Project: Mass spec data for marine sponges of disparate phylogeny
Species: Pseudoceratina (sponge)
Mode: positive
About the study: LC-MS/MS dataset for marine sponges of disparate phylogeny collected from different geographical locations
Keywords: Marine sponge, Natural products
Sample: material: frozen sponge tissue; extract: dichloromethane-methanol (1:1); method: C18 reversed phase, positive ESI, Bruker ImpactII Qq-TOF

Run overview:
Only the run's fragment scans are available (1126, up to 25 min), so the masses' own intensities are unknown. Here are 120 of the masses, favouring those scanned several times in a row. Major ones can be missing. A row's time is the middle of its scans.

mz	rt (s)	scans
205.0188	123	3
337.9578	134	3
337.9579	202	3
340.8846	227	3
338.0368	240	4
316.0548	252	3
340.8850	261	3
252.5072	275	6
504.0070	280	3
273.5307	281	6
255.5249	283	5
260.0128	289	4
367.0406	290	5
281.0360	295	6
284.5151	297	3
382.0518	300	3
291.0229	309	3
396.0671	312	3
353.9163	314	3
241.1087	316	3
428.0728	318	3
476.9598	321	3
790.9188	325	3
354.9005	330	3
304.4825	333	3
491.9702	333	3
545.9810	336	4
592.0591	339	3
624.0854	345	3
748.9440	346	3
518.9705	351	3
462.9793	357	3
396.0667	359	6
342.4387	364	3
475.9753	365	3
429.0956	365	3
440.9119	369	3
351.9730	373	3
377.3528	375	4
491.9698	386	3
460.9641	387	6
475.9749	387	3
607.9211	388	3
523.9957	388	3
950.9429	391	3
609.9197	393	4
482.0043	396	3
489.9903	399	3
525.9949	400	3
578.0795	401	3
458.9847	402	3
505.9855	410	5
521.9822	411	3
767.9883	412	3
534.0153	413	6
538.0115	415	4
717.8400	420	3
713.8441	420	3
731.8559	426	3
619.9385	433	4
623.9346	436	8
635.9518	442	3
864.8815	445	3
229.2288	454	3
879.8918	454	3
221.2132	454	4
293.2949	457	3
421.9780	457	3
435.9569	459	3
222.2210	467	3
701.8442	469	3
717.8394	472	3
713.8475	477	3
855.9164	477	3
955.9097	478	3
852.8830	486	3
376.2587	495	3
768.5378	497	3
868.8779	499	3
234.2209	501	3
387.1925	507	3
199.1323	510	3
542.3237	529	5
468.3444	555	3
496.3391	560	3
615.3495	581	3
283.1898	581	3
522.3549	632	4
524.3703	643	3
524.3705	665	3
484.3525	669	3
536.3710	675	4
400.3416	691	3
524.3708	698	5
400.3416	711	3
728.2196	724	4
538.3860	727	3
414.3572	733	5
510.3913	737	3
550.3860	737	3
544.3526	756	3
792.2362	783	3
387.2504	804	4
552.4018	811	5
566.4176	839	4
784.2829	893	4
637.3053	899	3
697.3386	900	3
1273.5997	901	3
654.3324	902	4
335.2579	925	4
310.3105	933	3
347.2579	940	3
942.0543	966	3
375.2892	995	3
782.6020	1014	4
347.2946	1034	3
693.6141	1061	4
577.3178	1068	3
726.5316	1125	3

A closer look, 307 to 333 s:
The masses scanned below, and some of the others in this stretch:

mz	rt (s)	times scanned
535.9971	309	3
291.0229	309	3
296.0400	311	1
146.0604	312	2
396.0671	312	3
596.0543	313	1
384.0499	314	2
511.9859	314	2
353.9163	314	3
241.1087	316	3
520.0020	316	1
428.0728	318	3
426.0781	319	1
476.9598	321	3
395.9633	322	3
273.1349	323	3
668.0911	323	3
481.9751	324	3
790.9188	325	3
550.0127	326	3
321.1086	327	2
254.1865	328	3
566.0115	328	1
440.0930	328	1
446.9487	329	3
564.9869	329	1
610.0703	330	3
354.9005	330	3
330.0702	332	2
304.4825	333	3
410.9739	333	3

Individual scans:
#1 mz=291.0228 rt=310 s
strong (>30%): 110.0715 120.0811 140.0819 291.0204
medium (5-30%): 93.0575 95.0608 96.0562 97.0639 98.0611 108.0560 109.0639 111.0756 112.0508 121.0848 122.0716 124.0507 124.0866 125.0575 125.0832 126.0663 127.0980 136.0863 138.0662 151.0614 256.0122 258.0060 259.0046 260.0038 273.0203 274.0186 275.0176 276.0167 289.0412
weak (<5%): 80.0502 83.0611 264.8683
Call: Low-mass fragments fit 112.0508 C4H6N3O+. Formula: undetermined. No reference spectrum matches.

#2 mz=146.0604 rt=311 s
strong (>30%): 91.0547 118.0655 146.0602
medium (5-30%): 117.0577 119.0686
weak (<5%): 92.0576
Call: Composition C9H8NO+; not identified further. Confidence 1.00.
Peak assignments:
  91.0547: C7H7+ (C2HNO lost)
  117.0577: C8H7N+•
  118.0655: C8H8N+ (CO lost)
  146.0602: C9H8NO+ precursor

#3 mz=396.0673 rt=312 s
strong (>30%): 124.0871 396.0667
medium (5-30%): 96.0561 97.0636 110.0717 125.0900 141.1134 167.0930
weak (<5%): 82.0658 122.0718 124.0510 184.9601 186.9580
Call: C15H19BrN5O3+; most likely C15H18BrN5O3 as [M+H]+. No structure assigned. Confidence 0.93.
Chance of each structure for C15H18BrN5O3 [M+H]+:
  N=c1[nH]cc(CCCNC(=O)C(Cc2ccc(O)c(Br)c2)=NO)[nH]1 (in silico), p=22%
  not listed, p=78%
Peak assignments:
  96.0561: C4H6N3+
  110.0717: C5H8N3+
  124.0510: C5H6N3O+
  124.0871: C6H10N3+
  141.1134: C6H13N4+
  167.0930: C7H11N4O+
  396.0667: C15H19BrN5O3+ precursor

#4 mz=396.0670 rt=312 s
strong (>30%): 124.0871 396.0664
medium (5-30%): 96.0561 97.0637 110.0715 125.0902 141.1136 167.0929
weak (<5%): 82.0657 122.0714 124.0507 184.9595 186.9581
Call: C15H19BrN5O3+; most likely C15H18BrN5O3 as [M+H]+. No structure assigned. Confidence 0.93.
Chance of each structure for C15H18BrN5O3 [M+H]+:
  N=c1[nH]cc(CCCNC(=O)C(Cc2ccc(O)c(Br)c2)=NO)[nH]1 (in silico), p=22%
  not listed, p=78%
Peak assignments:
  96.0561: C4H6N3+
  110.0715: C5H8N3+
  124.0871: C6H10N3+
  141.1136: C6H13N4+
  167.0929: C7H11N4O+
  396.0664: C15H19BrN5O3+ precursor

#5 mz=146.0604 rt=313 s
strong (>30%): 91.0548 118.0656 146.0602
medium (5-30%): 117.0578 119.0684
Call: Composition C9H8NO+; not identified further. Confidence 1.00.
Peak assignments:
  91.0548: C7H7+ (C2HNO lost)
  117.0578: C8H7N+•
  118.0656: C8H8N+ (CO lost)
  146.0602: C9H8NO+ precursor

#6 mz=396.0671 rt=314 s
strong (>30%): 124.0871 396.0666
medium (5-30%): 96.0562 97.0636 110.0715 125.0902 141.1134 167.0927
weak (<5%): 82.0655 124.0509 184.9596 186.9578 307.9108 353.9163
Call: C15H19BrN5O3+; most likely C15H18BrN5O3 as [M+H]+. No structure assigned. Confidence 0.93.
Chance of each structure for C15H18BrN5O3 [M+H]+:
  N=c1[nH]cc(CCCNC(=O)C(Cc2ccc(O)c(Br)c2)=NO)[nH]1 (in silico), p=22%
  not listed, p=78%
Peak assignments:
  96.0562: C4H6N3+
  110.0715: C5H8N3+
  124.0871: C6H10N3+
  141.1134: C6H13N4+
  167.0927: C7H11N4O+
  184.9596: C7H6BrO+
  396.0666: C15H19BrN5O3+ precursor

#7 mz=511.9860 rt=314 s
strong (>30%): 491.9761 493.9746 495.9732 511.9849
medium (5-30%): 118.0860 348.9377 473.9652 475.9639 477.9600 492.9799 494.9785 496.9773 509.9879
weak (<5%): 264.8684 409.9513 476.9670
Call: Likely inorganic or metal-containing ion. Confidence 0.80.

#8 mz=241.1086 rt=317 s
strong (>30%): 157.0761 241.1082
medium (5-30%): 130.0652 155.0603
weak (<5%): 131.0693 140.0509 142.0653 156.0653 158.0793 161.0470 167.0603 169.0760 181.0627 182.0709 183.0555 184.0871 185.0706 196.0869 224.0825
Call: C13H13N4O+; most likely C13H12N4O as [M+H]+. No structure assigned. Confidence 0.89.
Chance of each structure for C13H12N4O [M+H]+:
  CN1C(=N)NC(=Cc2c[nH]c3ccccc23)C1=O, p=25%
  CNc1nc(O)c(C=C2C=Nc3ccccc32)[nH]1, p=19%
  5-isoquinolin-4-yl-2-methyliminoimidazolidin-4-one, CN=C1NC(=O)C(c2cncc3ccccc23)N1, p=7%
  CN1C(=N)NC(=O)C1=Cc1c[nH]c2ccccc12, p=5%
  not listed, p=44%
Peak assignments:
  130.0652: C9H8N+ (C4H5N3O lost)
  155.0603: C10H7N2+ (C3H6N2O lost)
  157.0761: C10H9N2+ (C3H4N2O lost)
  167.0603: C11H7N2+ (C2H6N2O lost)
  184.0871: C11H10N3+ (C2H3NO lost)
  185.0706: C11H9N2O+ (C2H4N2 lost)
  196.0869: C12H10N3+ (CH3NO lost)
  241.1082: C13H13N4O+ precursor

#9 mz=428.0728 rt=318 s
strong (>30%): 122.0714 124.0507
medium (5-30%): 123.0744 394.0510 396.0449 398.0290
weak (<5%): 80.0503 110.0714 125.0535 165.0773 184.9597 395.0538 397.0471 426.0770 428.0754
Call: Low-mass fragments fit 124.0507 C5H6N3O+, 122.0714 C6H8N3+. Formula: undetermined. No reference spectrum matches.

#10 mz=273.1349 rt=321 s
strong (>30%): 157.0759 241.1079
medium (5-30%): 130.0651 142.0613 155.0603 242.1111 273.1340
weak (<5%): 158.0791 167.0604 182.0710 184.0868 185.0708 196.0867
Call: Best ion formula, uncertain: C14H17N4O2+. Another ion of the same compound would help confirm this. Confidence 0.54.
Peak assignments:
  130.0651: C9H8N+ (C5H9N3O2 lost)
  142.0613: C5H8N3O2+ (C9H9N lost)
  155.0603: C10H7N2+ (C4H10N2O2 lost)
  157.0759: C10H9N2+ (C4H8N2O2 lost)
  185.0708: C11H9N2O+ (C3H8N2O lost)
  196.0867: C12H10N3+ (C2H7NO2 lost)
  241.1079: C13H13N4O+ (CH4O lost)
  273.1340: C14H17N4O2+ precursor

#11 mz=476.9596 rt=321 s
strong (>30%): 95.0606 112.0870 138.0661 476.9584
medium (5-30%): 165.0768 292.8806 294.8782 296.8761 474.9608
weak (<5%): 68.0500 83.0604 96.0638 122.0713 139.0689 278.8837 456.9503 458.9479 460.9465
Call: Low-mass fragments fit 138.0661 C6H8N3O+, 112.0870 C5H10N3+, 95.0606 C5H7N2+. Formula: undetermined. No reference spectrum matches.

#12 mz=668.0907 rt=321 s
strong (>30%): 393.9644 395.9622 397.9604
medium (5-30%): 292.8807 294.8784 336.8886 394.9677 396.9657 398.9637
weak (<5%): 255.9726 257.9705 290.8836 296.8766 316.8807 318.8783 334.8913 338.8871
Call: Likely inorganic or metal-containing ion. Confidence 0.80.

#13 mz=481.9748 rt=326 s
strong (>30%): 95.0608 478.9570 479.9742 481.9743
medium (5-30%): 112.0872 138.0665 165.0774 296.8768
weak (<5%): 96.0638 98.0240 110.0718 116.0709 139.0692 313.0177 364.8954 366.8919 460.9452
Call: Low-mass fragments fit 138.0665 C6H8N3O+, 116.0709 C5H10NO2+, 112.0872 C5H10N3+, 98.0240 C4H4NO2+, 95.0608 C5H7N2+. Formula: undetermined. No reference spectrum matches.

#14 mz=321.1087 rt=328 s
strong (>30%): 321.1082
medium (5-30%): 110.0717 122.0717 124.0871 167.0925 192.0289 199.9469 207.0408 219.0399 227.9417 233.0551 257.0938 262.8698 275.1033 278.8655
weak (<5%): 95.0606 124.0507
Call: Neutral losses: CH2O2 to 275.1033, CH2O2 + H2O to 257.0938. Low-mass fragments fit 167.0925 C7H11N4O+, 124.0871 C6H10N3+, 124.0507 C5H6N3O+, 122.0717 C6H8N3+, 110.0717 C5H8N3+, 95.0606 C5H7N2+. Often a marker: 110.0717 (histidine immonium); isomers are possible. Formula: undetermined. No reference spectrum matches.

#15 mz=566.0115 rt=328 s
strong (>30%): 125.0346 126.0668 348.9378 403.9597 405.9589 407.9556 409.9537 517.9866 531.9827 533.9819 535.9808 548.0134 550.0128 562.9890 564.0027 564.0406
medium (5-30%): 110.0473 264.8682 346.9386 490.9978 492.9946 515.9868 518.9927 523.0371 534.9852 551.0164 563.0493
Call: Neutral losses: C6H10O5 to 403.9597. Low-mass fragments fit 125.0346 C5H5N2O2+. Formula: undetermined. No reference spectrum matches.

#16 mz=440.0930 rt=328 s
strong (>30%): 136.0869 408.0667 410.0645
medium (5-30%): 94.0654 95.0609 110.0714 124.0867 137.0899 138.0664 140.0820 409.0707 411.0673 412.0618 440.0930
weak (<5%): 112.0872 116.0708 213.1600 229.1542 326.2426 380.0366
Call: Neutral losses: C2H4 to 412.0618, CH4O to 408.0667. Low-mass fragments fit 140.0820 C6H10N3O+, 138.0664 C6H8N3O+, 136.0869 C7H10N3+, 124.0867 C6H10N3+, 110.0714 C5H8N3+, 95.0609 C5H7N2+, 94.0654 C6H8N+. Formula: undetermined. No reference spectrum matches.

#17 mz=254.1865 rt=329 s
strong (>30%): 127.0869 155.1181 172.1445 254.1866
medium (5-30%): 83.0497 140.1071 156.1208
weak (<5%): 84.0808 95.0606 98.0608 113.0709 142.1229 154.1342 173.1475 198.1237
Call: Low-mass fragments fit 172.1445 C8H18N3O+, 155.1181 C8H15N2O+, 140.1071 C8H14NO+, 127.0869 C6H11N2O+. Ranked ion formulas (unconfirmed): C13H24N3O2+ 0.26. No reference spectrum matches.

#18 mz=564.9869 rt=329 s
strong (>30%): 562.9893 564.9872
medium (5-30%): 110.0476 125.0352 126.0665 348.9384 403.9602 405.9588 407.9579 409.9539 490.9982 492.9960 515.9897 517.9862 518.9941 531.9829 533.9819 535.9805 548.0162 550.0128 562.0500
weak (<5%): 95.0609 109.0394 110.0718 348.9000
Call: Low-mass fragments fit 126.0665 C5H8N3O+, 109.0394 C5H5N2O+, 95.0609 C5H7N2+. Formula: undetermined. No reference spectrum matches.

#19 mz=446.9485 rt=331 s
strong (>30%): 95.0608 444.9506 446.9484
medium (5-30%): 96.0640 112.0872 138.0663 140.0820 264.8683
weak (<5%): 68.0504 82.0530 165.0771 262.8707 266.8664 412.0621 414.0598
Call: Low-mass fragments fit 140.0820 C6H10N3O+, 138.0663 C6H8N3O+, 112.0872 C5H10N3+, 95.0608 C5H7N2+. Formula: undetermined. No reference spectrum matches.

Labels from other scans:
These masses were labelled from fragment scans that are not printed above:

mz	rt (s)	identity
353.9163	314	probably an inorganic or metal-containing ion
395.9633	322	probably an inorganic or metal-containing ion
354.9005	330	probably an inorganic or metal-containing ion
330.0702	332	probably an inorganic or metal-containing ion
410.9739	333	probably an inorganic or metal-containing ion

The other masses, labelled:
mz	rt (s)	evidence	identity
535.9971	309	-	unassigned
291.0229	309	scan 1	unassigned
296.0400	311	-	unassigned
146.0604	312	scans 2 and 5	C9H8NO+
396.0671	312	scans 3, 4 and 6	probably C15H18BrN5O3 [M+H]+
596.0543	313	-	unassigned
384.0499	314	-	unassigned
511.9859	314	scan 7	probably an inorganic or metal-containing ion
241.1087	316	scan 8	probably C13H12N4O [M+H]+
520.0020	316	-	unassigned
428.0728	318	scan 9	unassigned
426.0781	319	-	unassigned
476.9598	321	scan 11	unassigned
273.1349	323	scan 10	tentatively C14H17N4O2+
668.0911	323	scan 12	probably an inorganic or metal-containing ion
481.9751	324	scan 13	unassigned
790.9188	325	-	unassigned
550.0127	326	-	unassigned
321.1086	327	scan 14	unassigned
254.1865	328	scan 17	unassigned
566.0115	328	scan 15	unassigned
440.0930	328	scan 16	unassigned
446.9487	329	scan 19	unassigned
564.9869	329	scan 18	unassigned
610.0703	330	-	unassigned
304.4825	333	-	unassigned